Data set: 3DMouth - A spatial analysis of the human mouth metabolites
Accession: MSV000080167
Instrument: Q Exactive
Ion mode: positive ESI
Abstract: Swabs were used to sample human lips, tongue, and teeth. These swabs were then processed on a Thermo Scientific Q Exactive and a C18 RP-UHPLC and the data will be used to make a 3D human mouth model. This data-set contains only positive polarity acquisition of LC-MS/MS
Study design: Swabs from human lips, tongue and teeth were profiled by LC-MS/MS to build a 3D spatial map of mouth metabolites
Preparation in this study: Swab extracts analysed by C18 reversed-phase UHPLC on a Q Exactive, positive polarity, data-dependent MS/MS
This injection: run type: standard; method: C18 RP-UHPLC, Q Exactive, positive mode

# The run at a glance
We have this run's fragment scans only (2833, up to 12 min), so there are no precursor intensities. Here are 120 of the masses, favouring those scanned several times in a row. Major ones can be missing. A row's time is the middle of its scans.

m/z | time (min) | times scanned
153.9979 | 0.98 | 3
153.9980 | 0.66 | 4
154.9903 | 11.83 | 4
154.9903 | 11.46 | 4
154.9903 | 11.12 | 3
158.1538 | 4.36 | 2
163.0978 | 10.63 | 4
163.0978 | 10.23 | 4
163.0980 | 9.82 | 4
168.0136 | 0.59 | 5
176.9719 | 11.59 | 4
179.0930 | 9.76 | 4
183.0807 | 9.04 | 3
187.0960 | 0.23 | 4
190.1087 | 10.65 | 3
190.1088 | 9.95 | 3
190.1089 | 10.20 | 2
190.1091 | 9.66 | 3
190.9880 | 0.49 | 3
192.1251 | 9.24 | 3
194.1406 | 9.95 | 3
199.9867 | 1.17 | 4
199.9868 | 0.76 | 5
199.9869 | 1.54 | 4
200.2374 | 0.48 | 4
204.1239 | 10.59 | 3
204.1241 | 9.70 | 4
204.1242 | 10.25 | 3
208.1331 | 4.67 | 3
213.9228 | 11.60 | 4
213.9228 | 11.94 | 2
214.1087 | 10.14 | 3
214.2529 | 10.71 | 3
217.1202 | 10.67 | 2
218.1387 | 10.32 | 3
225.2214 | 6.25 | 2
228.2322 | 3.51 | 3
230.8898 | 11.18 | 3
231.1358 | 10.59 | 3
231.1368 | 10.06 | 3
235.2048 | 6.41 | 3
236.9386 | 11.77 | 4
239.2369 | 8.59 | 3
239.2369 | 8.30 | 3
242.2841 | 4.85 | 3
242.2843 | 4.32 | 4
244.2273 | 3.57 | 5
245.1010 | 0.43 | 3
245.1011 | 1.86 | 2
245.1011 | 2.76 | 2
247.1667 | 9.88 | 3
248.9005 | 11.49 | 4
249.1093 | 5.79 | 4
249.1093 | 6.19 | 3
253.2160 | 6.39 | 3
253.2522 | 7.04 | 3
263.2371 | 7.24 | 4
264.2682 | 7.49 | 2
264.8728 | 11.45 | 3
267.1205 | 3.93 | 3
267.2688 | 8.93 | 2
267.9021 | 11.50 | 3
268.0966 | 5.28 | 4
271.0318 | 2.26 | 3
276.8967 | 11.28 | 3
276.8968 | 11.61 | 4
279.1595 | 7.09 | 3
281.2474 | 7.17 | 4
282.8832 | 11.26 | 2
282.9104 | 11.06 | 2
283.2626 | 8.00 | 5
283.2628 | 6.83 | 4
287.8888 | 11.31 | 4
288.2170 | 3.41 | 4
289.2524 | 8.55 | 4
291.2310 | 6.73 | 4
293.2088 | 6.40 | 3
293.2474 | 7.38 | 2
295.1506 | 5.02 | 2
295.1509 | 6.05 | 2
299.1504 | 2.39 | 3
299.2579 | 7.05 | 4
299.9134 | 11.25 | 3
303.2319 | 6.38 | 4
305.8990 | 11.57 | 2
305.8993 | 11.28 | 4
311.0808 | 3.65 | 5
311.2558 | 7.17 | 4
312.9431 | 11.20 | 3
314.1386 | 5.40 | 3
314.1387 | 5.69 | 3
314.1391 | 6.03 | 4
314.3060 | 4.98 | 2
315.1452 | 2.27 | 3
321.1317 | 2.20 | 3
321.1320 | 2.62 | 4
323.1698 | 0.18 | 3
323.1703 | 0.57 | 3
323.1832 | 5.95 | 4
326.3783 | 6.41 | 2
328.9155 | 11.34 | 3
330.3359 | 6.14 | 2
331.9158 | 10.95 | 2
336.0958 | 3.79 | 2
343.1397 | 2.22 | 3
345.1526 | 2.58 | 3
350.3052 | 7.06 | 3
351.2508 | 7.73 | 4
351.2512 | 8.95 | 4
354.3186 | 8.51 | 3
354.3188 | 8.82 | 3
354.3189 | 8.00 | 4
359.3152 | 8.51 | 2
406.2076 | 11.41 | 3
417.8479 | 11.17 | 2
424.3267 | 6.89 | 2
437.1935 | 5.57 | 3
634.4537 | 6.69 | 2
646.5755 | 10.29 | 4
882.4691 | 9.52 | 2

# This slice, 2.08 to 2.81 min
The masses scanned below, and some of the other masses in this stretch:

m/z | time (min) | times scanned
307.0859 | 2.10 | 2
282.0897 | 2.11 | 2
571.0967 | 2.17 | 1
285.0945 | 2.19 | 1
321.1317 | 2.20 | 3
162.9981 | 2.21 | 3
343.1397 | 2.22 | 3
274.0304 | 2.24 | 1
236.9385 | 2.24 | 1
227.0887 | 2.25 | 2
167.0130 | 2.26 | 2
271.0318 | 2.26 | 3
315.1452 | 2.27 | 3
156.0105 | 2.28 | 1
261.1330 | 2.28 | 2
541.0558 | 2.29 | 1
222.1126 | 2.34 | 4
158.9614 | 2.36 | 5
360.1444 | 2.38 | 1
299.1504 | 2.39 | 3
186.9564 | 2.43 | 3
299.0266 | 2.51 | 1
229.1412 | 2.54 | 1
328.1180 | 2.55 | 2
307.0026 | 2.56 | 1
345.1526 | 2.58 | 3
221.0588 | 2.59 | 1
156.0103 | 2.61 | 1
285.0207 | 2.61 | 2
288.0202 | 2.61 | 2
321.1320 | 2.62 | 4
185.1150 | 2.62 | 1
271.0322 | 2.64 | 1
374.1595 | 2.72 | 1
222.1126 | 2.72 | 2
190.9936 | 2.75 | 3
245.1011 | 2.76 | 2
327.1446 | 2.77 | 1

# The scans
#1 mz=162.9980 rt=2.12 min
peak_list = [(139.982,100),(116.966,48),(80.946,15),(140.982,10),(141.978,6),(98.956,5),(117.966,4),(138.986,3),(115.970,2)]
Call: Likely inorganic or metal-containing ion.

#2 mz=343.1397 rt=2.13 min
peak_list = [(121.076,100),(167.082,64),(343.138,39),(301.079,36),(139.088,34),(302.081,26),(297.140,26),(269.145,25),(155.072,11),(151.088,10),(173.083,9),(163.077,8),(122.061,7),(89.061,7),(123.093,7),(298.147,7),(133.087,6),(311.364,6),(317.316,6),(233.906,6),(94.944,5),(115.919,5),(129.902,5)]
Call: Small ions: 139.088 C7H11N2O+, 123.093 C7H11N2+, 89.061 C4H9O2+.

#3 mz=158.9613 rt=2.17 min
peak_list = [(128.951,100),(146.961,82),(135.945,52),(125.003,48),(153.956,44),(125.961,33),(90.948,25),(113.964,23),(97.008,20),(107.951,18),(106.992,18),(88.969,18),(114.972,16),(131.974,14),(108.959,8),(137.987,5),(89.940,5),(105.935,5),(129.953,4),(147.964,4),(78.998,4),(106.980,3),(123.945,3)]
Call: Likely salt cluster ion.

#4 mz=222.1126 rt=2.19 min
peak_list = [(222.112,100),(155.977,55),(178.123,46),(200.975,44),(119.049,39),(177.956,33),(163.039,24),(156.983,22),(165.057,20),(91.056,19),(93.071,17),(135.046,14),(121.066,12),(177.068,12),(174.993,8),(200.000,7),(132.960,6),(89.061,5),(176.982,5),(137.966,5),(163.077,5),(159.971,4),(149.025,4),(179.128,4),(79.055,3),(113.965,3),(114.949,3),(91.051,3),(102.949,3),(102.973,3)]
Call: Losses from the precursor: CO2 to 178.123, C3H9N to 163.039, C5H7NO3 to 93.071. Fragments: 178.123 C11H16NO+, 119.049 C8H7O+. Composition C12H16NO3+; not identified further.

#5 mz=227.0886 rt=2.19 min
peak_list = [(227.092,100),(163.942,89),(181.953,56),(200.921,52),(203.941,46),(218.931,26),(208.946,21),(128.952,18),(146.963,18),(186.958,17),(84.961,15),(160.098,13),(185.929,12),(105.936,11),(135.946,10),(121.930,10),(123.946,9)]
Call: Likely inorganic or metal-containing ion.

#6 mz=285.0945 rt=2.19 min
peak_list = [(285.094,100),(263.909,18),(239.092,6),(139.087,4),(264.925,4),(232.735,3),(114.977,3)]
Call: Composition C11H18NaO7+; not identified further. Another ion of the same compound would help confirm this.

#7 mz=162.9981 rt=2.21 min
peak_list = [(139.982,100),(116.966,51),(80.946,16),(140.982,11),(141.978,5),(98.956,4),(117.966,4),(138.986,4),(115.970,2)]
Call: Likely inorganic or metal-containing ion.

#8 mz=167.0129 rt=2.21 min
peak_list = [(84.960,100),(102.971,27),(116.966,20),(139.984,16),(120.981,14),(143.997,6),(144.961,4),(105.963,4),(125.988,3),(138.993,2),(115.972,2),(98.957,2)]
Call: Likely inorganic or metal-containing ion.

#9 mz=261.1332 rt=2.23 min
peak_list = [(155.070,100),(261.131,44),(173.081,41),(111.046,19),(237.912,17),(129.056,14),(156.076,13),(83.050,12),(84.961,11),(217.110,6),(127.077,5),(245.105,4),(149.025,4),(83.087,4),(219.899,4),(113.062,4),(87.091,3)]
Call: Reads as magnesium adduct ion (MgC12H19N3O2+).

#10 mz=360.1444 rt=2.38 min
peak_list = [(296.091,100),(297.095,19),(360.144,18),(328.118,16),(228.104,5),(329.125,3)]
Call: Likely metal adduct ion.

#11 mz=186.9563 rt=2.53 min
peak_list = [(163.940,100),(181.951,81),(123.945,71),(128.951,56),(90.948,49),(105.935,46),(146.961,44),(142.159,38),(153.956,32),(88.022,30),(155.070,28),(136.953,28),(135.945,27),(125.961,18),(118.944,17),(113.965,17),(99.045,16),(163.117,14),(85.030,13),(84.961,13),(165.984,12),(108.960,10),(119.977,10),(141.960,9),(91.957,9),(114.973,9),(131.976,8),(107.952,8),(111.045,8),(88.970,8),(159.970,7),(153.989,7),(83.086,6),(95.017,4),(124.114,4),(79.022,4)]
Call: Likely inorganic or metal-containing ion.

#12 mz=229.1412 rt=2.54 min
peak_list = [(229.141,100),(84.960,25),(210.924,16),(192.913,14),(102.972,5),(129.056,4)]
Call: Likely inorganic or metal-containing ion.

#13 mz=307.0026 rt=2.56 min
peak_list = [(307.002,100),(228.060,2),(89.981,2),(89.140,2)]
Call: Composition C10H9ClN4NaO2S+; not identified further. Another ion of the same compound would help confirm this.

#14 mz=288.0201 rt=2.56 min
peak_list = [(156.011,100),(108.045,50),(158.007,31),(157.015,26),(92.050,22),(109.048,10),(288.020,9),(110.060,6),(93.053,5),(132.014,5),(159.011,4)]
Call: Tentatively Cc1onc(NS(=O)(=O)c2ccc(N)cc2)c1Cl (C10H10ClN3O3S, [M+H]+).
Structure candidates for C10H10ClN3O3S [M+H]+, most likely first: 0.67 Cc1onc(NS(=O)(=O)c2ccc(N)cc2)c1Cl | 0.33 none of these

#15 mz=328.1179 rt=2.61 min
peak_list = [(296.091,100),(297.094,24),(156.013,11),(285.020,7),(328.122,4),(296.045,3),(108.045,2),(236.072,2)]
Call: Losses from the precursor: CH4O to 296.091. Likely formula C18H17NO5 ([M+H]+, ion C18H18NO5+).

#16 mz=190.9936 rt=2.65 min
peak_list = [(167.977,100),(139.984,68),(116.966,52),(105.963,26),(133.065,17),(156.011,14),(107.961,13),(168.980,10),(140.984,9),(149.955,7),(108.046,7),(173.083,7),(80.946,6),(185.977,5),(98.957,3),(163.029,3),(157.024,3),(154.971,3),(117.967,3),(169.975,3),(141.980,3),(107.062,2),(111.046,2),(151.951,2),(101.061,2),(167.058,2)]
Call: Likely inorganic or metal-containing ion.

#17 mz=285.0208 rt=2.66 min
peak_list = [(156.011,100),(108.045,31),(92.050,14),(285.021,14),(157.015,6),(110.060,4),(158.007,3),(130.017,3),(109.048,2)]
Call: Neutral formula C10H9ClN4O2S ([M+H]+); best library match Sulfachloropyridazine, SMILES c1(NS(=O)(=O)c2ccc(N)cc2)ccc(Cl)nn1. The isomer Sulfaclozine (Nc1ccc(S(=O)(=O)Nc2cncc(Cl)n2)cc1) fits about as well. Compound class: Benzenoids / Benzene and substituted derivatives.

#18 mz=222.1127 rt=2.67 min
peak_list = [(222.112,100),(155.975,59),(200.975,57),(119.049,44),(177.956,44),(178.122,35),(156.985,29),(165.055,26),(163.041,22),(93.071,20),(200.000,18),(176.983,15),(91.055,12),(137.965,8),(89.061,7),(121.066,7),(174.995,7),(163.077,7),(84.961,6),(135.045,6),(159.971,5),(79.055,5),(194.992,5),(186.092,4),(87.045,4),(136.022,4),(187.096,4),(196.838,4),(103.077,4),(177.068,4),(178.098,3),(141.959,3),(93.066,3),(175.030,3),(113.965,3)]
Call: Losses from the precursor: CO2 to 178.122, C3H9N to 163.041, C5H7NO3 to 93.071. Fragments: 178.122 C11H16NO+, 165.055 C9H9O3+, 163.041 C9H7O3+, 119.049 C8H7O+, 93.071 C7H9+, 91.055 C7H7+. Composition C12H16NO3+; not identified further.

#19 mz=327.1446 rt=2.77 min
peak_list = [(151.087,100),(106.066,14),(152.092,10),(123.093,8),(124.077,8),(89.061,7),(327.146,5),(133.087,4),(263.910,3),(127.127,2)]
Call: Small ions: 124.077 C7H10NO+, 123.093 C7H11N2+, 106.066 C7H8N+, 89.061 C4H9O2+. Formula candidates: C17H19N4O3+ 0.40.

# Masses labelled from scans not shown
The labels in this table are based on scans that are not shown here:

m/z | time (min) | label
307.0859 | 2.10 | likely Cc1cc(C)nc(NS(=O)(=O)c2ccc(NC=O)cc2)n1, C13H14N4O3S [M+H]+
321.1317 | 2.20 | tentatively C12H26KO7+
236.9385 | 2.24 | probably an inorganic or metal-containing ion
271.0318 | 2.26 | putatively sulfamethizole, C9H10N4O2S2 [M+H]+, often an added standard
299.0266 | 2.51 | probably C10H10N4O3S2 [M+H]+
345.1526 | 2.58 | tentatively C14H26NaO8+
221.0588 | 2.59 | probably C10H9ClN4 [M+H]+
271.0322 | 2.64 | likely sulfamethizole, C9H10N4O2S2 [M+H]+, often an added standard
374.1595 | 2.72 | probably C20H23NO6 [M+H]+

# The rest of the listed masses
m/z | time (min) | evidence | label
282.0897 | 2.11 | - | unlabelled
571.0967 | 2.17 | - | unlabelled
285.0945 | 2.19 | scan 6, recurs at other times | probably C11H18NaO7+ (perhaps background, or a peak's tail)
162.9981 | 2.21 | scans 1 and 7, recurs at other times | probably an inorganic or metal-containing ion (perhaps background, or a peak's tail)
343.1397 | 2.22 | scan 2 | unlabelled
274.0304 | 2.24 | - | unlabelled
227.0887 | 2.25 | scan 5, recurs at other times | probably an inorganic or metal-containing ion (perhaps background, or a peak's tail)
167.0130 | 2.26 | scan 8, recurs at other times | probably an inorganic or metal-containing ion (perhaps background, or a peak's tail)
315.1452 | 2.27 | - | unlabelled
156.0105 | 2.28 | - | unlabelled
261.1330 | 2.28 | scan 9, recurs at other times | probably a magnesium adduct ion (perhaps background, or a peak's tail)
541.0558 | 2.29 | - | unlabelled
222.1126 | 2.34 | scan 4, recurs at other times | probably C12H16NO3+ (perhaps background, or a peak's tail)
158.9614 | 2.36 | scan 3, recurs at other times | probably a salt cluster ion (perhaps background, or a peak's tail)
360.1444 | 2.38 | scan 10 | probably a metal adduct ion
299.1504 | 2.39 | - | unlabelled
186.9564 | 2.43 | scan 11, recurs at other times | probably an inorganic or metal-containing ion (perhaps background, or a peak's tail)
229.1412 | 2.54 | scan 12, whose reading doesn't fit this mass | unlabelled
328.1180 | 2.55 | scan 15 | probably C18H17NO5 [M+H]+
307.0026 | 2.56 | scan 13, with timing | probably [M+Na]+ of the molecule that gives 285.0207 (putatively Sulfachloropyridazine or an isomer), often an added standard
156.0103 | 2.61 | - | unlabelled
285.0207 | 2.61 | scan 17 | putatively Sulfachloropyridazine or an isomer, C10H9ClN4O2S [M+H]+, often an added standard
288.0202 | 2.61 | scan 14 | tentatively Cc1onc(NS(=O)(=O)c2ccc(N)cc2)c1Cl, C10H10ClN3O3S [M+H]+, often an added standard
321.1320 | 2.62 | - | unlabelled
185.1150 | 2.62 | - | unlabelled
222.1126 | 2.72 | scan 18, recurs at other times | probably C12H16NO3+ (perhaps background, or a peak's tail)
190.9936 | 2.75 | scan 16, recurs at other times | probably an inorganic or metal-containing ion (perhaps background, or a peak's tail)
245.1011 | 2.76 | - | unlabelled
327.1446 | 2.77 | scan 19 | unlabelled

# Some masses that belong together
- At 2.61 min, 2 masses probably come from one molecule, putatively Sulfachloropyridazine or an isomer (C10H9ClN4O2S), often an added standard: 285.0207 [M+H]+ and 307.0026 [M+Na]+.